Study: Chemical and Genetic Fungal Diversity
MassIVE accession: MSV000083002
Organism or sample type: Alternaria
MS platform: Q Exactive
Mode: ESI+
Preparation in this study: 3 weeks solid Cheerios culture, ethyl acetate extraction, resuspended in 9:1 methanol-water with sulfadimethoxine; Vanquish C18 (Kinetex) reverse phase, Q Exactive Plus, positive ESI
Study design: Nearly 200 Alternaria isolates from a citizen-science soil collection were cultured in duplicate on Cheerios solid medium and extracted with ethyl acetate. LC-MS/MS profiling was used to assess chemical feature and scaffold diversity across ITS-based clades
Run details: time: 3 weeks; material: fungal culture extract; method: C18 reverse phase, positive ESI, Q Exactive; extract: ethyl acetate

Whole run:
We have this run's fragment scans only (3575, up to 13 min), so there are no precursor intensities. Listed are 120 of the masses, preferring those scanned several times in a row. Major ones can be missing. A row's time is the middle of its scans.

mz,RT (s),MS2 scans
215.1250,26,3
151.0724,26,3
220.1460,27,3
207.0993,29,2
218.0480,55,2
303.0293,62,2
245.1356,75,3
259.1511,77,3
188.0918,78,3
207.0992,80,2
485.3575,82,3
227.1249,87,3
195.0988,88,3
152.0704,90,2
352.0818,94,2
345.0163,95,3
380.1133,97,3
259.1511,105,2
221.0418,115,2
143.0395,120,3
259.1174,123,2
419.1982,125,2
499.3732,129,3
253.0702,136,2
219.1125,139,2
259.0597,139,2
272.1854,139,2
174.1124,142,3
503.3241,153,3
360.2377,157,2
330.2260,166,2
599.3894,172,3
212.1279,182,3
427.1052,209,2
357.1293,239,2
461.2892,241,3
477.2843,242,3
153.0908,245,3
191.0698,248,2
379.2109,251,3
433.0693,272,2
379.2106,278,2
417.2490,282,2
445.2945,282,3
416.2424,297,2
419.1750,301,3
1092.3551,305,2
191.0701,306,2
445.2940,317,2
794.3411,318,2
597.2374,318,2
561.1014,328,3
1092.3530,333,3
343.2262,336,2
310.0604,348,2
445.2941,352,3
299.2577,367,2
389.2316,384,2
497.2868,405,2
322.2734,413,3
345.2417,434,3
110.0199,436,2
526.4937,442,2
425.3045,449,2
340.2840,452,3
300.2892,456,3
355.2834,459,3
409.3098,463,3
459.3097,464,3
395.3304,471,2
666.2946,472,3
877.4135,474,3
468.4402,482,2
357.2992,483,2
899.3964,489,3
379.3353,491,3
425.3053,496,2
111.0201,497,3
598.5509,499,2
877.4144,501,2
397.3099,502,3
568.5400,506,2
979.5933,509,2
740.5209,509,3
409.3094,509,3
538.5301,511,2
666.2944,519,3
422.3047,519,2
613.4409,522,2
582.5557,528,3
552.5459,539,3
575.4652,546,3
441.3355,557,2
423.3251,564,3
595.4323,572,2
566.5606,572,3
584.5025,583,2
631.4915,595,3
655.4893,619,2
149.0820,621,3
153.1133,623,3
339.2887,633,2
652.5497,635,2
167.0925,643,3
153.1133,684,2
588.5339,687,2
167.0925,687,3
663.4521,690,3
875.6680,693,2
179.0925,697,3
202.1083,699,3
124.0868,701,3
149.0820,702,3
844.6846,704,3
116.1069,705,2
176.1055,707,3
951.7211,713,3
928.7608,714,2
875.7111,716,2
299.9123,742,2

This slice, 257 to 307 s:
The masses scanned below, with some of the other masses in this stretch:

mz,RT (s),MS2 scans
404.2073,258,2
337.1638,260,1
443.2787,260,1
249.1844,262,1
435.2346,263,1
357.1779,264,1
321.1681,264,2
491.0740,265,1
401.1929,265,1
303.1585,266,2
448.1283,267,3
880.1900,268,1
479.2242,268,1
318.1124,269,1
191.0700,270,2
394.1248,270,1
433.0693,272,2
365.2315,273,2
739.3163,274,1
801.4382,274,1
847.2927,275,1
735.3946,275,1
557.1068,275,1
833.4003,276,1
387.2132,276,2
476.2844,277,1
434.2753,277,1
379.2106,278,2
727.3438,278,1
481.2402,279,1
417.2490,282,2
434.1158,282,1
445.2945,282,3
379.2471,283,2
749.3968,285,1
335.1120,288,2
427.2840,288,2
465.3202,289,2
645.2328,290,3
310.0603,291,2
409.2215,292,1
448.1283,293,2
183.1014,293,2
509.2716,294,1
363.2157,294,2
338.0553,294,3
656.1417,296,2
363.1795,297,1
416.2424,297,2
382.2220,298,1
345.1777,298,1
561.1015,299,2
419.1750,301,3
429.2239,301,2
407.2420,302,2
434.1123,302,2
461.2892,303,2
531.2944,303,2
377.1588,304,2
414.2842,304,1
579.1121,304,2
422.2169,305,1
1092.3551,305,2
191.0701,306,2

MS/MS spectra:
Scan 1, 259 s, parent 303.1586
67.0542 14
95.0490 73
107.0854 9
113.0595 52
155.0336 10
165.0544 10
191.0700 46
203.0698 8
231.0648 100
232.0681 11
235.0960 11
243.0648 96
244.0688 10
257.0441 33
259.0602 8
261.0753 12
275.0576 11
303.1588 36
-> Ion formula probably C18H23O4+. (p = 0.63).
Assigned peaks: 67.0542: C5H7+; 95.0490: C6H7O+; 107.0854: C8H11+; 113.0595: C6H9O2+; 155.0336: C7H7O4+; 165.0544: C9H9O3+; 191.0700: C11H11O3+; 203.0698: C12H11O3+; 231.0648: C13H11O4+ (C5H12 lost); 235.0960: C13H15O4+ (C5H8 lost); 303.1588: precursor

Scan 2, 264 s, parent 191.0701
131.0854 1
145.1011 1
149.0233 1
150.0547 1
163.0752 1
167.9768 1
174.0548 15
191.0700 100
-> The ion is C11H11O3+. This scan alone may not settle the call.

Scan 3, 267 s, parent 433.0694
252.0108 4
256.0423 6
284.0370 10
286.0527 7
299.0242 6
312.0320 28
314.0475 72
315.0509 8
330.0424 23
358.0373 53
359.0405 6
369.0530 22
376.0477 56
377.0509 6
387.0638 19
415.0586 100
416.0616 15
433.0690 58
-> Reads as iron adduct ion (FeC18H21N2O7+). (p = 0.57)

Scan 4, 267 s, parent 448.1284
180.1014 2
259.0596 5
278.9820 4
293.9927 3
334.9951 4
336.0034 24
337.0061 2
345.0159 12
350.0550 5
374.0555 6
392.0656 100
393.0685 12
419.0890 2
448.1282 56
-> Reads as metal adduct ion. (p = 0.50)

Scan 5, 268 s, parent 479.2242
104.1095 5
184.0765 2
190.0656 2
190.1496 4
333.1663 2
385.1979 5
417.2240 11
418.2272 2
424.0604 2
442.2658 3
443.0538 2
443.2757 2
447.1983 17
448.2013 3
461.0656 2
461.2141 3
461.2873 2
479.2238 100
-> Ion formula probably C23H36NaO9+.

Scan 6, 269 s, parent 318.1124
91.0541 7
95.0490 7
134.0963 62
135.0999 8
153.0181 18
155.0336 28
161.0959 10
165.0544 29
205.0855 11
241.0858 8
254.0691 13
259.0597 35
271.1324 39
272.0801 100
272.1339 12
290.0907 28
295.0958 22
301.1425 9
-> Fragments with one fitting formula: 155.0336 C7H7O4+, 134.0963 C9H12N+, 95.0490 C6H7O+, 91.0541 C7H7+.

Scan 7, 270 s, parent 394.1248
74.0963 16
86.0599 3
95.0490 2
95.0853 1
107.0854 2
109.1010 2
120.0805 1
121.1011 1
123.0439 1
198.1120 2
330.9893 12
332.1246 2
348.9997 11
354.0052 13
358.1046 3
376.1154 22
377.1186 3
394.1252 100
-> Neutral losses: H2O to 376.1154, 2 H2O to 358.1046. Fragments with one fitting formula: 123.0439 C7H7O2+, 121.1011 C9H13+, 120.0805 C8H10N+, 109.1010 C8H13+, 107.0854 C8H11+, 95.0853 C7H11+, 95.0490 C6H7O+, 86.0599 C4H8NO+, 74.0963 C4H12N+.

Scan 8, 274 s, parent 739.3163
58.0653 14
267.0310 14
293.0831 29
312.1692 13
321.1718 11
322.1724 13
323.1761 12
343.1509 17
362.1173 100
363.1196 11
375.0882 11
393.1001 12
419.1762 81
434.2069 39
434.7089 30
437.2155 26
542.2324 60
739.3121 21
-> Fragments with one fitting formula: 58.0653 C3H8N+.

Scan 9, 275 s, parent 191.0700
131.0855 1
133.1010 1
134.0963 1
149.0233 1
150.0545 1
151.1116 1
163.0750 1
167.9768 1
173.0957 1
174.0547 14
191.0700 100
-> The ion is C11H11O3+. This scan alone may not settle the call.

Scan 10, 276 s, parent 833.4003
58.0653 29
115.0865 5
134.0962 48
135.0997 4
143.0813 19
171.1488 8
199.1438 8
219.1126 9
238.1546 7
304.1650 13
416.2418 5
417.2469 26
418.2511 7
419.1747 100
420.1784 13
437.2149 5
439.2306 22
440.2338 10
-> Fragments with one fitting formula: 171.1488 C9H19N2O+, 143.0813 C6H11N2O2+, 134.0962 C9H12N+, 115.0865 C5H11N2O+, 58.0653 C3H8N+.

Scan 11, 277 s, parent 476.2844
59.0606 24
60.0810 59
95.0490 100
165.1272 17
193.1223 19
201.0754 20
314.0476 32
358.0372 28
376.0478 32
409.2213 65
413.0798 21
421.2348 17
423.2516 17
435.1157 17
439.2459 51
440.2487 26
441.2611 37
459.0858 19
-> The ion is C23H42NO9+. Another ion of the same compound would help confirm this.

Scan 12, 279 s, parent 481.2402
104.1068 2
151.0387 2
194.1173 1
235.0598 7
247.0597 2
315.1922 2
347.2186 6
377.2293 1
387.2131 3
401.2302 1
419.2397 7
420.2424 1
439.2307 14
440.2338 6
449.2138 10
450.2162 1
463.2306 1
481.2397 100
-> Ion C23H38NaO9+, likely [M+Na]+ of C23H38O9; structure open. (p = 0.87).
Assigned peaks: 151.0387: C8H7O3+; 235.0598: C12H11O5+; 247.0597: C13H11O5+; 315.1922: C18H28NaO3+; 347.2186: C19H32NaO4+; 377.2293: C20H34NaO5+; 387.2131: C21H32NaO5+ (C2H6O4 lost); 401.2302: C22H34NaO5+ (CH4O4 lost); 419.2397: C22H36NaO6+ (CH2O3 lost); 439.2307: C21H36NaO8+ (C2H2O lost); 449.2138: C22H34NaO8+ (CH4O lost); 463.2306: C23H36NaO8+ (H2O lost); 481.2397: precursor

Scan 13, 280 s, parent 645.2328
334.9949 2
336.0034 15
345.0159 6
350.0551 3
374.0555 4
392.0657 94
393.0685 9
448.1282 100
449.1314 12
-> Ion formula probably C33H39O13+. The selected precursor is its M+2 isotope peak.

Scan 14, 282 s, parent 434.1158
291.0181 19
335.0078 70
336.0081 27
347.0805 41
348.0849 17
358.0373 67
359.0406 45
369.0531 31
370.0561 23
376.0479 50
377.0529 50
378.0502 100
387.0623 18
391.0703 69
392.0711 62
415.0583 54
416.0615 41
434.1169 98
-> No annotation.

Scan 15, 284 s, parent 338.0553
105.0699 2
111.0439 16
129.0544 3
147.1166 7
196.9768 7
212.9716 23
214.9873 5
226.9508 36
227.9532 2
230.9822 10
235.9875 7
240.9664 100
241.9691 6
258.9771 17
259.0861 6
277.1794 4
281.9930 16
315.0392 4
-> Reads as inorganic or metal-containing ion. (p = 0.80)

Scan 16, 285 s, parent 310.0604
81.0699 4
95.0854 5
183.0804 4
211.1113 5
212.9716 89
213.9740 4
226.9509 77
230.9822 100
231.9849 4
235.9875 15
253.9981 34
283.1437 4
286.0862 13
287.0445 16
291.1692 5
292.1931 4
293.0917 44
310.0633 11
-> Reads as inorganic or metal-containing ion. This scan alone may not settle the call. (p = 0.78)

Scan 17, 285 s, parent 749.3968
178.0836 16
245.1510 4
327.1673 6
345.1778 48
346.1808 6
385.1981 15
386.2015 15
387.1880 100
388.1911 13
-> Formula candidates: C40H58N2NaO10+ 0.12.

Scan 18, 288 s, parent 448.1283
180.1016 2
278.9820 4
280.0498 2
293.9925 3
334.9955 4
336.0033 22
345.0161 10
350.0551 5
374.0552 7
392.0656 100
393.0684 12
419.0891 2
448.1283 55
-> Reads as metal adduct ion. (p = 0.50)

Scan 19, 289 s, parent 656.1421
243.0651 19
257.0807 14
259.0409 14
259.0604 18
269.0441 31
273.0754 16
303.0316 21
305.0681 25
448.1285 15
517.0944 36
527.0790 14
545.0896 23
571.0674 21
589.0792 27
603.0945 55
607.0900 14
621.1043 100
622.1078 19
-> Ion formula probably C31H30NO13S+. (p = 0.80).
Assigned peaks: 243.0651: C14H11O4+; 257.0807: C15H13O4+; 259.0604: C14H11O5+; 269.0441: C15H9O5+; 273.0754: C15H13O5+; 303.0316: C15H11O5S+; 305.0681: C12H17O7S+; 448.1285: C29H20O5+•; 517.0944: C28H21O8S+; 527.0790: C29H19O8S+; 545.0896: C29H21O9S+; 571.0674: C30H19O10S+; 589.0792: C30H21O11S+; 603.0945: C31H23O11S+ (2 H2O + NH3 lost); 607.0900: C30H23O12S+; 621.1043: C31H25O12S+ (H2O + NH3 lost)

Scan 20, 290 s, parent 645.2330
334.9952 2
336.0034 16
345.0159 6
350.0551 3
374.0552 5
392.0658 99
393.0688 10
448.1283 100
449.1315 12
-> Ion formula probably C33H39O13+. The selected precursor is its M+2 isotope peak.

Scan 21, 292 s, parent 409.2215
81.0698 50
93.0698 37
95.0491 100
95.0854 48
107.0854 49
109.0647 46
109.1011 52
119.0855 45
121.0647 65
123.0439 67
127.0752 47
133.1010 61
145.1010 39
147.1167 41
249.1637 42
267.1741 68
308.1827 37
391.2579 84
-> Ion C22H33O7+, likely [M+H]+ of C22H32O7; structure open. (p = 0.95).
Possible structures for C22H32O7 [M+H]+ (probability): CC(=O)OC1C(O)C2C(C)C3=CC(=O)OC3(O)CC2C2(C)CCCC(C)(CO)C12, p=0.22; something else, p=0.78
Assigned peaks: 81.0698: C6H9+; 93.0698: C7H9+; 95.0491: C6H7O+; 95.0854: C7H11+; 107.0854: C8H11+; 109.0647: C7H9O+; 109.1011: C8H13+; 119.0855: C9H11+; 121.0647: C8H9O+; 123.0439: C7H7O2+; 127.0752: C7H11O2+; 133.1010: C10H13+; 145.1010: C11H13+; 147.1167: C11H15+; 249.1637: C19H21+; 267.1741: C19H23O+

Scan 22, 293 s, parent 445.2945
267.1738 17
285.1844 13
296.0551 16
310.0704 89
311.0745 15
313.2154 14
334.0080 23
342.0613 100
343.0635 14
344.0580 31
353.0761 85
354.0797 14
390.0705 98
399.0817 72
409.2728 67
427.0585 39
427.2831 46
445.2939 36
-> Ion C27H41O5+, likely [M+H]+ of C27H40O5; structure open. Much of the strong signal is not assigned to this ion.

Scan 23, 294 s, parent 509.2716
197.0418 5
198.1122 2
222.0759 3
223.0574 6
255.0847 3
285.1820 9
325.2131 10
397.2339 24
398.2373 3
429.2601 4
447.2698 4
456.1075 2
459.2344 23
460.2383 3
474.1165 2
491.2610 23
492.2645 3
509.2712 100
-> Ion C25H42NaO9+, likely [M+Na]+ of C25H42O9; structure open. (p = 0.98).
Assigned peaks: 197.0418: C7H10NaO5+; 223.0574: C9H12NaO5+; 285.1820: C17H26NaO2+; 325.2131: C20H30NaO2+; 429.2601: C24H38NaO5+ (CH4O4 lost); 447.2698: C24H40NaO6+ (CH2O3 lost); 491.2610: C25H40NaO8+ (H2O lost); 509.2712: precursor

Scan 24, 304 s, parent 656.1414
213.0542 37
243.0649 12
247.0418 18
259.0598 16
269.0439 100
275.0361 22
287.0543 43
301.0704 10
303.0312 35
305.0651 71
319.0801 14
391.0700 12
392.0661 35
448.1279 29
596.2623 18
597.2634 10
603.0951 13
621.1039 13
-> Ion formula probably C31H30NO13S+. (p = 0.81).
Assigned peaks: 213.0542: C13H9O3+; 243.0649: C14H11O4+; 247.0418: C13H11O3S+; 259.0598: C14H11O5+; 269.0439: C15H9O5+; 287.0543: C15H11O6+; 301.0704: C16H13O6+; 303.0312: C15H11O5S+; 305.0651: C15H13O7+; 319.0801: C16H15O7+; 391.0700: C15H19O10S+; 603.0951: C31H23O11S+ (2 H2O + NH3 lost); 621.1039: C31H25O12S+ (H2O + NH3 lost)

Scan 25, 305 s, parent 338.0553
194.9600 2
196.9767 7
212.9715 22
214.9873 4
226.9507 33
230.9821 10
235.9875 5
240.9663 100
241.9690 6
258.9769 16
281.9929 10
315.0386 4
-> Reads as inorganic or metal-containing ion. (p = 0.80)

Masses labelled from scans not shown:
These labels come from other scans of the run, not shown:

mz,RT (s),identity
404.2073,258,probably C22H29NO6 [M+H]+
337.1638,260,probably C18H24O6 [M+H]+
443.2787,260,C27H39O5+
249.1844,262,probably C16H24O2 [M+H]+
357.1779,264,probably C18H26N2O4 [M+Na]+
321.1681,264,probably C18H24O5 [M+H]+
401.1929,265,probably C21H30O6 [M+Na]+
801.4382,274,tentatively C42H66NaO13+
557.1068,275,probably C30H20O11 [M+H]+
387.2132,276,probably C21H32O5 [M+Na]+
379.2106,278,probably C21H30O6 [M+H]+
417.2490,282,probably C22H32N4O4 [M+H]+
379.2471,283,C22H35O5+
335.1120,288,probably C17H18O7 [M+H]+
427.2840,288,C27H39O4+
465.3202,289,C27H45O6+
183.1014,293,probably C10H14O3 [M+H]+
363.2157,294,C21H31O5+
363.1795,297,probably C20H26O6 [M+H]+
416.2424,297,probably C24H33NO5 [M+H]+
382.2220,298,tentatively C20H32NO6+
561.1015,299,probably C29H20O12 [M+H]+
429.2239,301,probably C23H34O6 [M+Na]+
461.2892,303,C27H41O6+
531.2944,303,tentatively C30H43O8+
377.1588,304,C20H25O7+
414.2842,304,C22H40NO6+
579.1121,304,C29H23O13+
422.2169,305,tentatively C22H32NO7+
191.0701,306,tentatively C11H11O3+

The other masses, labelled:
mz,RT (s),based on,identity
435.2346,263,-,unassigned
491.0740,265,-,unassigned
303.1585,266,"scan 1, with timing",probably [M+H-H2O]+ of the molecule that gives 321.1681 (C18H24O5)
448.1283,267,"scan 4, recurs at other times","probably a metal adduct ion (perhaps background, or a peak's tail)"
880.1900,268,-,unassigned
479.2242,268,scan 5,tentatively C23H36NaO9+
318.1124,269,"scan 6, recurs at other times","unassigned (perhaps background, or a peak's tail)"
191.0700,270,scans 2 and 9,probably C11H11O3+
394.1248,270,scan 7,unassigned
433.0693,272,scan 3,probably an iron adduct ion
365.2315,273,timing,probably [M+H]+ of the molecule that gives 387.2132 (C21H32O5)
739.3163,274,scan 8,unassigned
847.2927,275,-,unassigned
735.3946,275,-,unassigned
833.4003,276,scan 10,unassigned
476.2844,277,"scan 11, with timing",probably [M+NH4]+ of the molecule that gives 481.2402 (C23H38O9)
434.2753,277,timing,probably [M+NH4]+ of the molecule that gives 417.2490 (C22H32N4O4)
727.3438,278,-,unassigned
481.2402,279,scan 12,probably C23H38O9 [M+Na]+
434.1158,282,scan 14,unassigned
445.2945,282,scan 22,probably C27H40O5 [M+H]+ (the spectrum may be mixed)
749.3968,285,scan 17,unassigned
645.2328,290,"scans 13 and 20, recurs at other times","perhaps an isotope peak of C33H39O13+ (perhaps background, or a peak's tail)"
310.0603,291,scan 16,probably an inorganic or metal-containing ion
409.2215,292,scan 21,probably C22H32O7 [M+H]+
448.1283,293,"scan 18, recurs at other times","probably a metal adduct ion (perhaps background, or a peak's tail)"
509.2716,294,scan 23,probably C25H42O9 [M+Na]+
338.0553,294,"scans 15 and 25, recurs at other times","probably an inorganic or metal-containing ion (perhaps background, or a peak's tail)"
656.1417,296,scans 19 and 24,tentatively C31H30NO13S+
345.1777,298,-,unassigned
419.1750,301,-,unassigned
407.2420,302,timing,probably [M+H]+ of the molecule that gives 429.2239 (C23H34O6)
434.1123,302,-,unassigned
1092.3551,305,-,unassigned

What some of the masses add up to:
- At 264 s, 2 masses probably come from one molecule, C18H24O5: 321.1681 [M+H]+ and 303.1585 [M+H-H2O]+.
- At 276 s, 2 masses probably come from one molecule, C21H32O5: 387.2132 [M+Na]+ and 365.2315 [M+H]+.
- At 279 s, 2 masses probably come from one molecule, C23H38O9: 481.2402 [M+Na]+ and 476.2844 [M+NH4]+.
- At 282 s, 2 masses probably come from one molecule, C22H32N4O4: 417.2490 [M+H]+ and 434.2753 [M+NH4]+.
- At 301 s, 2 masses probably come from one molecule, C23H34O6: 429.2239 [M+Na]+ and 407.2420 [M+H]+.